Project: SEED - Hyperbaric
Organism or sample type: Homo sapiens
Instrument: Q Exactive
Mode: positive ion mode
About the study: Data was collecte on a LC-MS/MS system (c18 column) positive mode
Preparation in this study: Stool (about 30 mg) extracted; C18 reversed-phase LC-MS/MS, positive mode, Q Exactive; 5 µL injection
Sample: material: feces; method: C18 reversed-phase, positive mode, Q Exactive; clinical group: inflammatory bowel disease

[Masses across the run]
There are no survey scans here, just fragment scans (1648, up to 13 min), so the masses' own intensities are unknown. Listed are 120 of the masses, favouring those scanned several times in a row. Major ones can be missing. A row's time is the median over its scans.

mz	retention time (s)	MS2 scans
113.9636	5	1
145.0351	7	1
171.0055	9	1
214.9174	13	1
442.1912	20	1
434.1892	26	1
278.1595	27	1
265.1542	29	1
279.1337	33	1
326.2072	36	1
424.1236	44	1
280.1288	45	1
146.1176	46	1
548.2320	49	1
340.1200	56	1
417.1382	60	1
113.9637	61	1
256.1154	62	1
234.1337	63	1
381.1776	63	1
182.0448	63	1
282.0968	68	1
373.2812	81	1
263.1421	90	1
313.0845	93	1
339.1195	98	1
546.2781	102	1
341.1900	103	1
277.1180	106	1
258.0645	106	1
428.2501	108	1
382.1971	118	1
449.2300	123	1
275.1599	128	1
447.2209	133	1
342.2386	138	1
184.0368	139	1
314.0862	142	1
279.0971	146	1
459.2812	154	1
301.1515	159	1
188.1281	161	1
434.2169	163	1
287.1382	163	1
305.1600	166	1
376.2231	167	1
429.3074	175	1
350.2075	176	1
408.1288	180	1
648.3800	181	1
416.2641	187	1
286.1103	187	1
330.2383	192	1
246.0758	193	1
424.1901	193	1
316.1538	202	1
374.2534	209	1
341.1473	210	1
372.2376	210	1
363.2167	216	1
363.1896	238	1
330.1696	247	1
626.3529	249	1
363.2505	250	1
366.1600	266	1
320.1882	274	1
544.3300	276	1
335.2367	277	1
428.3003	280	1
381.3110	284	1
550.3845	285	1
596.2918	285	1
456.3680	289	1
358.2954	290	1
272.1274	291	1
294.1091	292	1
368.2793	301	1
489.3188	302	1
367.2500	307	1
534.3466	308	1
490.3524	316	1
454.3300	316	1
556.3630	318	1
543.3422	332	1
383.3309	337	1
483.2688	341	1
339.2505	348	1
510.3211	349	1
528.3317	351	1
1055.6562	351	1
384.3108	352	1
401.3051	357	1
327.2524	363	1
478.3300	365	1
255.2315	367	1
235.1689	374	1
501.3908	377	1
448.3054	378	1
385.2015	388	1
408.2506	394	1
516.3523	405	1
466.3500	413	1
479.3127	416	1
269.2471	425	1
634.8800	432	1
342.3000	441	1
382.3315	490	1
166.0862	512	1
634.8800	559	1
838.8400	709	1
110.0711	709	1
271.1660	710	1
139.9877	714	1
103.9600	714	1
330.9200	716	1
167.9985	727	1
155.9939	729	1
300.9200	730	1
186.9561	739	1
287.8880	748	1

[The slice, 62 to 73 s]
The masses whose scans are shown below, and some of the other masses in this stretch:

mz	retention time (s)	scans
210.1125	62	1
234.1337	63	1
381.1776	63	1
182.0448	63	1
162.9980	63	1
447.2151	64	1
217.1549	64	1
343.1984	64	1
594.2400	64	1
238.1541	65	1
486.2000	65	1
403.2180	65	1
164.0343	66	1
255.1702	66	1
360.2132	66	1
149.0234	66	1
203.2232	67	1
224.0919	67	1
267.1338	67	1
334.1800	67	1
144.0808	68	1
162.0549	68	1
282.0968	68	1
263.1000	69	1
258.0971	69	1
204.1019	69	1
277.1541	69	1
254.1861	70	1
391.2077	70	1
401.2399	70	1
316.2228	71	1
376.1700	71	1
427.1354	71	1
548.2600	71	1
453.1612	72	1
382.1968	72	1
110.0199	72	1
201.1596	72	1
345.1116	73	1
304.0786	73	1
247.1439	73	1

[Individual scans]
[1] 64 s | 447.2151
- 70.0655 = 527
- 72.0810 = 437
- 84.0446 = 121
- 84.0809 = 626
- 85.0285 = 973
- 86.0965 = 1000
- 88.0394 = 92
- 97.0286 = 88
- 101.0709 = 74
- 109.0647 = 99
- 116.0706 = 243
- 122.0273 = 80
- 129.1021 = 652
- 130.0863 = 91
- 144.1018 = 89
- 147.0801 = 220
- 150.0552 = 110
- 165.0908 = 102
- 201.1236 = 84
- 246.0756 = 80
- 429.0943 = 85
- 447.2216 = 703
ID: By mass alone: 129.1021 C6H13N2O+, 86.0965 C5H12N+, 85.0285 C4H5O2+, 84.0809 C5H10N+, 70.0655 C4H8N+. Commonly read as 86.0965 (leucine or isoleucine immonium), 84.0809 (lysine or pipecolate immonium), 70.0655 (proline immonium), though other structures fit. Tentative formulas, best first: C20H35N2O7S+, score 0.25. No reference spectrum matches.

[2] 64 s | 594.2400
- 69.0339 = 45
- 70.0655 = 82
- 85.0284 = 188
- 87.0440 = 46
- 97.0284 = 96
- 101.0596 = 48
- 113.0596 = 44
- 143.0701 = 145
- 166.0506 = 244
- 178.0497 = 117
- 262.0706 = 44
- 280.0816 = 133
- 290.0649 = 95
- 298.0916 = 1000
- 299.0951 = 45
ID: By mass alone: 143.0701 C7H11O3+, 97.0284 C5H5O2+, 85.0284 C4H5O2+, 70.0655 C4H8N+. Tentative formulas, best first: C25H40NO15+, score 0.59; C26H44NO10S2+, score 0.09. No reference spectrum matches.

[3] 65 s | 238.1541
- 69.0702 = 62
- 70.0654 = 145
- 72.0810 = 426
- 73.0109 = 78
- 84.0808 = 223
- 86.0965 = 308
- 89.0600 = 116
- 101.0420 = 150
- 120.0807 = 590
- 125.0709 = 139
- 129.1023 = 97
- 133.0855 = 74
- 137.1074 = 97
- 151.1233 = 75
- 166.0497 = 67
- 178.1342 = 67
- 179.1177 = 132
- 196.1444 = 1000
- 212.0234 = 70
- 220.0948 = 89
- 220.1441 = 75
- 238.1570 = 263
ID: Mass differences fit C2H2O to 196.1444. Likely formula C12H19N3O2 ([M+H]+, ion C12H20N3O2+). Confidence 0.76.

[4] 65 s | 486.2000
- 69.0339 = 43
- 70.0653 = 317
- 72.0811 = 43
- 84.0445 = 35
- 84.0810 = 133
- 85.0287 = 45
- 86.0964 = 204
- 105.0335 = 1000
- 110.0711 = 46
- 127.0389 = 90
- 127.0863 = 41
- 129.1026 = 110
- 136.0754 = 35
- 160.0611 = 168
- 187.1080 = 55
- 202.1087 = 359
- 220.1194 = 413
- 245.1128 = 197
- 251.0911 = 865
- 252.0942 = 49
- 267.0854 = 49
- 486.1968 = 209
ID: By mass alone: 129.1026 C6H13N2O+, 127.0389 C6H7O3+, 86.0964 C5H12N+, 84.0810 C5H10N+, 70.0653 C4H8N+. Commonly read as 86.0964 (leucine or isoleucine immonium), 70.0653 (proline immonium), though other structures fit. No formula scored well. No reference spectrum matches.

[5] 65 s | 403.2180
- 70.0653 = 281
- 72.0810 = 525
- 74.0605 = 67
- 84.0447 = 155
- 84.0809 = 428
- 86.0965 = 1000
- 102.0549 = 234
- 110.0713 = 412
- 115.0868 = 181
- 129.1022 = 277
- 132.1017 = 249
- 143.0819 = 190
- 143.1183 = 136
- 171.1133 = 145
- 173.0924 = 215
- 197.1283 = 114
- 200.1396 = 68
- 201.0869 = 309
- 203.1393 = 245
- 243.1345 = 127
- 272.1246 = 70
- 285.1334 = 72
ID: Likely formula C17H30N4O7 ([M+H]+, ion C17H31N4O7+). Confidence 0.93. Class: Polypeptides.

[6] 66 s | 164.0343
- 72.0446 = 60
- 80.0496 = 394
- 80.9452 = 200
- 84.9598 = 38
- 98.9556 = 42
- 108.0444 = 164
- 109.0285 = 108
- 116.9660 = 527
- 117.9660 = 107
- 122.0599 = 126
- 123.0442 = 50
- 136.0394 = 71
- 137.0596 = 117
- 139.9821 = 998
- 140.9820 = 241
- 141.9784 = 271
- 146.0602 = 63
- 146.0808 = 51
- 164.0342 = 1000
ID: Tentative composition C8H6NO3+.

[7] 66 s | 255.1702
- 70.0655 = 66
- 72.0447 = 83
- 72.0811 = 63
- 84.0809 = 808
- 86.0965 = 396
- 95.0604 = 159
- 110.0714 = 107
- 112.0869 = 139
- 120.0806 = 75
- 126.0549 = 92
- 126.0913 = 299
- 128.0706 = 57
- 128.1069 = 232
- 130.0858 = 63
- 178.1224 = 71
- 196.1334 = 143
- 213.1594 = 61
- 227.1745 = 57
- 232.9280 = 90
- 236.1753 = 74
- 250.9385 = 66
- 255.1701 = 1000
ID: Likely formula C13H22N2O3 ([M+H]+, ion C13H23N2O3+). Confidence 0.79.

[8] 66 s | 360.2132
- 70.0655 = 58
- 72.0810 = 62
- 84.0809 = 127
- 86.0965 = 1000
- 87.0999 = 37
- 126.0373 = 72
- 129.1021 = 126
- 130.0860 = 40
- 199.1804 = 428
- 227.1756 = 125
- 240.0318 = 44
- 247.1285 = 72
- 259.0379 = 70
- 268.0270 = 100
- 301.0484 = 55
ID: Fragment formulas: 199.1804 C11H23N2O+, 86.0965 C5H12N+. Likely formula C16H29N3O6 ([M+H]+, ion C16H30N3O6+). Confidence 0.96.
Structure candidates for C16H29N3O6 [M+H]+, most likely first:
  Ile-Ile-Asp, CCC(C)C(N)C(=O)NC(C(=O)NC(CC(=O)O)C(=O)O)C(C)CC (11%)
  Ile-Leu-Asp, CCC(C)C(N)C(=O)NC(CC(C)C)C(=O)NC(CC(=O)O)C(=O)O (9%)
  Leu-Ile-Asp, CCC(C)C(NC(=O)C(N)CC(C)C)C(=O)NC(CC(=O)O)C(=O)O (8%)
  Leu-Leu-Asp, CC(C)CC(N)C(=O)NC(CC(C)C)C(=O)NC(CC(=O)O)C(=O)O (6%)
  other (66%)

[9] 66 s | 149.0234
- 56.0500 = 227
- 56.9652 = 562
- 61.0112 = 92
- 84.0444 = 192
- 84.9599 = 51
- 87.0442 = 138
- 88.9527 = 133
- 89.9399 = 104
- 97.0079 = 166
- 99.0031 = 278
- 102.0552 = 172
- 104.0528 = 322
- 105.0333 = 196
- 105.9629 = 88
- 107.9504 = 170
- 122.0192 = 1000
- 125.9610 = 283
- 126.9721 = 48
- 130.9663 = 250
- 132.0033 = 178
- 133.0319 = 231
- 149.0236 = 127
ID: Mass differences fit CO2 to 105.0333. Tentative composition C8H5O3+. The call may need more than this one scan. Much of the strong signal is not assigned to this ion.

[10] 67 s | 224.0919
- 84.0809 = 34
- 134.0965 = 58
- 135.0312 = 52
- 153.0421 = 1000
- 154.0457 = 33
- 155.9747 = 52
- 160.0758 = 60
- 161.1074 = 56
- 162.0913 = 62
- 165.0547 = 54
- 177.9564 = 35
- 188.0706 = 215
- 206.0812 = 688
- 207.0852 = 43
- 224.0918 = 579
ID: Likely formula C11H13NO4 ([M+H]+, ion C11H14NO4+). Confidence 0.97.

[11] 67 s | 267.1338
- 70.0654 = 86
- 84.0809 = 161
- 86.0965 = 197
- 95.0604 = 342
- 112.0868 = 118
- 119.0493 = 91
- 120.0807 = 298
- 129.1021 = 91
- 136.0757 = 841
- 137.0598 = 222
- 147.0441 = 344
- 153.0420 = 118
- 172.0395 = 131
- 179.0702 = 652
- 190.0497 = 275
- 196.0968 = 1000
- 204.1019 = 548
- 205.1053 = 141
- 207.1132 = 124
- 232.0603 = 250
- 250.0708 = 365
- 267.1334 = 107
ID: Mass differences fit C2H4O2 to 207.1132. Tentative composition C13H19N2O4+. Confidence 0.53. Class: Carboxylic acids and derivatives.
Structure candidates for C13H18N2O4 [M+H]+, most likely first:
  COC(=O)C(Cc1ccc(O)cc1)NC(=O)C(C)N (21%)
  other (79%)

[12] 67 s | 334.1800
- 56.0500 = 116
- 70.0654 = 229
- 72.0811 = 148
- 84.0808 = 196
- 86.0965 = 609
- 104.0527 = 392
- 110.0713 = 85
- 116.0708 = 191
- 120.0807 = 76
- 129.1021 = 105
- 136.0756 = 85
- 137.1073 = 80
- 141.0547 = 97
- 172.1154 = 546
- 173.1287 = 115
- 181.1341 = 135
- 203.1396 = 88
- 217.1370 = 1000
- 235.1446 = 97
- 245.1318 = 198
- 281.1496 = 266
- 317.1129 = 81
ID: Tentatively Met-Leu-Ala, CSCCC(N)C(=O)NC(CC(C)C)C(=O)NC(C)C(=O)O or a related isomer (C14H27N3O4S, [M+H]+). Confidence 0.51.
Structure candidates for C14H27N3O4S [M+H]+, most likely first:
  Met-Leu-Ala, CSCCC(N)C(=O)NC(CC(C)C)C(=O)NC(C)C(=O)O (13%)
  Met-Ile-Ala, CCC(C)C(NC(=O)C(N)CCSC)C(=O)NC(C)C(=O)O (9%)
  other (78%)

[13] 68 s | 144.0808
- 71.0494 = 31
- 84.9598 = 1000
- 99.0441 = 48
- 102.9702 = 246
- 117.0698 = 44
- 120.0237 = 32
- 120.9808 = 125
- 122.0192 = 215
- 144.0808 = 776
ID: Tentative composition C10H10N+. Much of the strong signal is not assigned to this ion.

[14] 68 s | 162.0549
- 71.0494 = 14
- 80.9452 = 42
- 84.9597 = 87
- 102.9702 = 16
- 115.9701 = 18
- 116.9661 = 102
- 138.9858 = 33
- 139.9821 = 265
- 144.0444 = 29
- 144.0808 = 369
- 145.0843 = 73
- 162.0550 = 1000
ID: The ion is C9H8NO2+. This scan alone may not settle the call.

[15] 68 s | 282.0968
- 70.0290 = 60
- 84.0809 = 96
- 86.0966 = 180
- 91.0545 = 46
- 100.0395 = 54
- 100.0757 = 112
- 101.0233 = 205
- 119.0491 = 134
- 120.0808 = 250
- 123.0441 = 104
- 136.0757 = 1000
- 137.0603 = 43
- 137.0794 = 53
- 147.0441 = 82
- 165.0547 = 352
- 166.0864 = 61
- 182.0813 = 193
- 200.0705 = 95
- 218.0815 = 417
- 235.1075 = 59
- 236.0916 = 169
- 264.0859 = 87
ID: Mass differences fit CH2O2 to 236.0916, CH2O2 + H2O to 218.0815. [M+H]+ of C13H15NO6, probably O=C(O)CCC(=O)NC(Cc1ccc(O)cc1)C(=O)O. Confidence 0.72.
Structure candidates for C13H15NO6 [M+H]+, most likely first:
  O=C(O)CCC(=O)NC(Cc1ccc(O)cc1)C(=O)O (72%)
  other (28%)

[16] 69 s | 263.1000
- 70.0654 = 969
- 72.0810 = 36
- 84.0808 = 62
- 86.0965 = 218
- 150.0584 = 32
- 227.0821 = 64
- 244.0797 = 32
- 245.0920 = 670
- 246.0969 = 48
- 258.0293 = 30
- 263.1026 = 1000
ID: By mass alone: 86.0965 C5H12N+, 84.0808 C5H10N+, 70.0654 C4H8N+. Commonly read as 86.0965 (leucine or isoleucine immonium), 70.0654 (proline immonium), though other structures fit. No formula scored well. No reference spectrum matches.

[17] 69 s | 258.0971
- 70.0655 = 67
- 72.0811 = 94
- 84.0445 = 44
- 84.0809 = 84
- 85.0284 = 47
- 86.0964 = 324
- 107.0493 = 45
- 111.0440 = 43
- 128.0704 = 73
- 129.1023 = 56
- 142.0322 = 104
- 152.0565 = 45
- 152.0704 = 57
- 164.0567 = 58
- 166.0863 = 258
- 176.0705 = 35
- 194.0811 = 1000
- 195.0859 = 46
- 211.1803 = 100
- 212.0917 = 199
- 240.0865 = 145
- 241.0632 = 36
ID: Peaks explained: 194.0811 C10H12NO3+, 166.0863 C9H12NO2+, 86.0964 C5H12N+. Likely formula C11H15NO6 ([M+H]+, ion C11H16NO6+). Confidence 0.97. Class: Carboxylic acids and derivatives.
Structure candidates for C11H15NO6 [M+H]+, most likely first:
  2-(2,7-dioxoazepan-1-yl)pentanedioic acid, O=C(O)CCC(C(=O)O)N1C(=O)CCCCC1=O (7%)
  2-(4-methyl-2,6-dioxopiperidin-1-yl)pentanedioic acid, CC1CC(=O)N(C(CCC(=O)O)C(=O)O)C(=O)C1 (5%)
  other (88%)

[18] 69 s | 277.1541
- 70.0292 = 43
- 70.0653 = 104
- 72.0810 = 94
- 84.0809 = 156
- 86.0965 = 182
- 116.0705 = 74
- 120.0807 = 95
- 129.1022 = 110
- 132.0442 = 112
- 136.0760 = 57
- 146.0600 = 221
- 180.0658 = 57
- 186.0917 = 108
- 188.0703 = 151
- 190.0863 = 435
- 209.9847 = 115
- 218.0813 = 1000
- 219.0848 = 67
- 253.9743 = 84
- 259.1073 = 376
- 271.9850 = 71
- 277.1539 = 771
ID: Mass differences fit C3H9N to 218.0813, C3H9NO2 to 186.0917. Tentative composition C15H21N2O3+. Confidence 0.75.

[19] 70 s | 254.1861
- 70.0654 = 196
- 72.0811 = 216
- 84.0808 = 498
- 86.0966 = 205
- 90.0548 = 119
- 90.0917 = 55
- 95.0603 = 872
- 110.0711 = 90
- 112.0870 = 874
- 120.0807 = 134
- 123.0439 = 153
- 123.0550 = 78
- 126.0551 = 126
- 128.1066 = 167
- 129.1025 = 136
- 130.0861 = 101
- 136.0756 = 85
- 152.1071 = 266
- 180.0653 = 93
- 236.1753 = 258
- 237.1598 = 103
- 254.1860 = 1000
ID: Fragment formulas: 152.1071 C9H14NO+, 112.0870 C5H10N3+, 95.0603 C5H7N2+, 84.0808 C5H10N+. Likely formula C13H23N3O2 ([M+H]+, ion C13H24N3O2+). Confidence 0.79.

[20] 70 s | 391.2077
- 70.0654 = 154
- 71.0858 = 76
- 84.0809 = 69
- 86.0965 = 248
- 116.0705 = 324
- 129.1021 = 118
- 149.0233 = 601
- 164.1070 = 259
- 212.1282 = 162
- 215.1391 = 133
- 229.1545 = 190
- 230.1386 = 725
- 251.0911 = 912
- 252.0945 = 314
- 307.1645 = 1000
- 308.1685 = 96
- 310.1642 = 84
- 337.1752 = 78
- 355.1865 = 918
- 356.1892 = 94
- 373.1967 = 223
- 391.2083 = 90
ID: Likely formula C17H30N2O8 ([M+H]+, ion C17H31N2O8+). Confidence 0.93.
Structure candidates for C17H30N2O8 [M+H]+, most likely first:
  CC(C)CC(NCC(=O)C(O)C(O)C(O)CO)C(=O)N1CCCC1C(=O)O (in silico) (15%)
  other (85%)

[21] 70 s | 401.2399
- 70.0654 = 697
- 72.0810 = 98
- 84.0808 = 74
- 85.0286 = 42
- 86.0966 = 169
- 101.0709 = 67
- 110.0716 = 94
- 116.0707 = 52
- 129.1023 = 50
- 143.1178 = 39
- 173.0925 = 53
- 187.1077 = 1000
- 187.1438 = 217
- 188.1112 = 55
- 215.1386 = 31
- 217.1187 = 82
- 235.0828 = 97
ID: Likely formula C18H32N4O6 ([M+H]+, ion C18H33N4O6+). Confidence 0.97.
Structure candidates for C18H32N4O6 [M+H]+, most likely first:
  CCC(C)C(NC(=O)C(N)C(C)O)C(=O)N1CCCC1C(=O)NC(C)C(=O)O (in silico) (8%)
  CC(C)CC(NC(=O)C(N)C(C)O)C(=O)N1CCCC1C(=O)NC(C)C(=O)O (in silico) (6%)
  other (86%)

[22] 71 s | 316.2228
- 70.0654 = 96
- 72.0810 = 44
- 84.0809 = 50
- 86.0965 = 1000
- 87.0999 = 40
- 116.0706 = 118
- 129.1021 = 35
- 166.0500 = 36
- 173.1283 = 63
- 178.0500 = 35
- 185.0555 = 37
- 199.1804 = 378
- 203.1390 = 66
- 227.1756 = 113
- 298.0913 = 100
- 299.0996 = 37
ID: Assigned ions: 199.1804 C11H23N2O+, 116.0706 C5H10NO2+, 86.0965 C5H12N+. Likely formula C15H29N3O4 ([M+H]+, ion C15H30N3O4+). Confidence 0.96.

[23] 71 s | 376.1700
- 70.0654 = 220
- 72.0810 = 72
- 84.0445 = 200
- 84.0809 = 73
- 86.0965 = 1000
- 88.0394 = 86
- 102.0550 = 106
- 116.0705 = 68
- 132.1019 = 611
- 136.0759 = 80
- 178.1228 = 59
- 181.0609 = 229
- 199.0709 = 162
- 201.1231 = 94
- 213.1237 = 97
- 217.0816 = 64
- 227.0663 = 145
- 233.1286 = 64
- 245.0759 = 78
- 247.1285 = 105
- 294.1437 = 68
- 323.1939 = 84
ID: Mass differences fit C5H7NO3 to 247.1285. Tentatively Glu-Asp-Ile, CCC(C)C(NC(=O)C(CC(=O)O)NC(=O)C(N)CCC(=O)O)C(=O)O or a related isomer (C15H25N3O8, [M+H]+). Confidence 0.51.
Structure candidates for C15H25N3O8 [M+H]+, most likely first:
  Glu-Asp-Ile, CCC(C)C(NC(=O)C(CC(=O)O)NC(=O)C(N)CCC(=O)O)C(=O)O (27%)
  Glu-Asp-Leu, CC(C)CC(NC(=O)C(CC(=O)O)NC(=O)C(N)CCC(=O)O)C(=O)O (8%)
  other (65%)

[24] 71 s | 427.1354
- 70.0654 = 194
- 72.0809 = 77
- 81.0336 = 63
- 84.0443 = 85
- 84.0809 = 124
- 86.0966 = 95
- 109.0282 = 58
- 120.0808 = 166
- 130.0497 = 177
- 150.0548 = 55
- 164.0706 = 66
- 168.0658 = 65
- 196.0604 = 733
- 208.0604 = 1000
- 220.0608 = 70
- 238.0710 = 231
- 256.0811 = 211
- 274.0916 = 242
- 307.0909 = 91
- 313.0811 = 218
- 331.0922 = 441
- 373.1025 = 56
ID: By mass alone: 130.0497 C5H8NO3+, 120.0808 C8H10N+, 86.0966 C5H12N+, 84.0809 C5H10N+, 70.0654 C4H8N+. Commonly read as 120.0808 (phenylalanine immonium), 70.0654 (proline immonium), though other structures fit. Tentative formulas, best first: C18H23N2O10+, score 0.16. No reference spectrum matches.

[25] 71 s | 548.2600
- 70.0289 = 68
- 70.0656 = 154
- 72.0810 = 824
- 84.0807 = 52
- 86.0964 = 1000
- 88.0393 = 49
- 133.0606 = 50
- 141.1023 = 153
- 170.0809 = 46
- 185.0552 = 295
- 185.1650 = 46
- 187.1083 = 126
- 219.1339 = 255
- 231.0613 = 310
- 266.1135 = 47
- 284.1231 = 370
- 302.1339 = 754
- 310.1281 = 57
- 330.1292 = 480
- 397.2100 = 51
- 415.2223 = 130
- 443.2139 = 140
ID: By mass alone: 141.1023 C7H13N2O+, 86.0964 C5H12N+, 72.0810 C4H10N+, 70.0656 C4H8N+, 70.0289 C3H4NO+. Commonly read as 86.0964 (leucine or isoleucine immonium), 70.0656 (proline immonium), though other structures fit. Tentative formulas, best first: C27H38N3O9+, score 0.22. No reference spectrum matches.

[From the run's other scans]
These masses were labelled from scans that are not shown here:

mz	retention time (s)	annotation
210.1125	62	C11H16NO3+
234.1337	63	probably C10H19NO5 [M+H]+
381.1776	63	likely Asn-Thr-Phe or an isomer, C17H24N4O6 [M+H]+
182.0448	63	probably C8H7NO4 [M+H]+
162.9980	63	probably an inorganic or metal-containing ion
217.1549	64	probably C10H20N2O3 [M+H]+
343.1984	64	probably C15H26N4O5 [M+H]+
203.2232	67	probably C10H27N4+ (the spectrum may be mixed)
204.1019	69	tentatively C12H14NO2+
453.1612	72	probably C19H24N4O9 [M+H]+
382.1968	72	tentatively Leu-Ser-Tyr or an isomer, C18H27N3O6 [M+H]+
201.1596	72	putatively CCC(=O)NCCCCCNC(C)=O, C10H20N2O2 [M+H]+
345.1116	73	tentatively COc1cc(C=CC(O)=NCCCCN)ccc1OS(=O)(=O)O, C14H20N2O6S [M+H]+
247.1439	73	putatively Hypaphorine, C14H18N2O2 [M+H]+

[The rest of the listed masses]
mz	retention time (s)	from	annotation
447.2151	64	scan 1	unknown
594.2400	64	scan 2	unknown
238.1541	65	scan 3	probably C12H19N3O2 [M+H]+
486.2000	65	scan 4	unknown
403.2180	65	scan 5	probably C17H30N4O7 [M+H]+
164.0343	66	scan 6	tentatively C8H6NO3+
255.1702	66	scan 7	probably C13H22N2O3 [M+H]+
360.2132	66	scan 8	probably C16H29N3O6 [M+H]+
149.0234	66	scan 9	tentatively C8H5O3+ (the spectrum may be mixed)
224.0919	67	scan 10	probably C11H13NO4 [M+H]+
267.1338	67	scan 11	tentatively C13H19N2O4+
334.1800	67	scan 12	tentatively Met-Leu-Ala or an isomer, C14H27N3O4S [M+H]+
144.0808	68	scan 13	tentatively C10H10N+ (the spectrum may be mixed)
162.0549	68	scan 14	probably C9H8NO2+
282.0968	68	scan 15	likely O=C(O)CCC(=O)NC(Cc1ccc(O)cc1)C(=O)O, C13H15NO6 [M+H]+
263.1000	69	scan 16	unknown
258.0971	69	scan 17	probably C11H15NO6 [M+H]+
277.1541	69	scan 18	tentatively C15H21N2O3+
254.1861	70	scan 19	probably C13H23N3O2 [M+H]+
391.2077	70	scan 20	probably C17H30N2O8 [M+H]+
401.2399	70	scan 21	probably C18H32N4O6 [M+H]+
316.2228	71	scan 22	probably C15H29N3O4 [M+H]+
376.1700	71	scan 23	tentatively Glu-Asp-Ile or an isomer, C15H25N3O8 [M+H]+
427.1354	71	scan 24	unknown
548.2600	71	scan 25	unknown
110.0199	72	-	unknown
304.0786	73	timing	probably [M+Na]+ of the molecule that gives 282.0968 (likely O=C(O)CCC(=O)NC(Cc1ccc(O)cc1)C(=O)O)

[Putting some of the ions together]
- At 68 s, 2 masses probably come from one molecule, likely O=C(O)CCC(=O)NC(Cc1ccc(O)cc1)C(=O)O (C13H15NO6): 282.0968 [M+H]+ and 304.0786 [M+Na]+.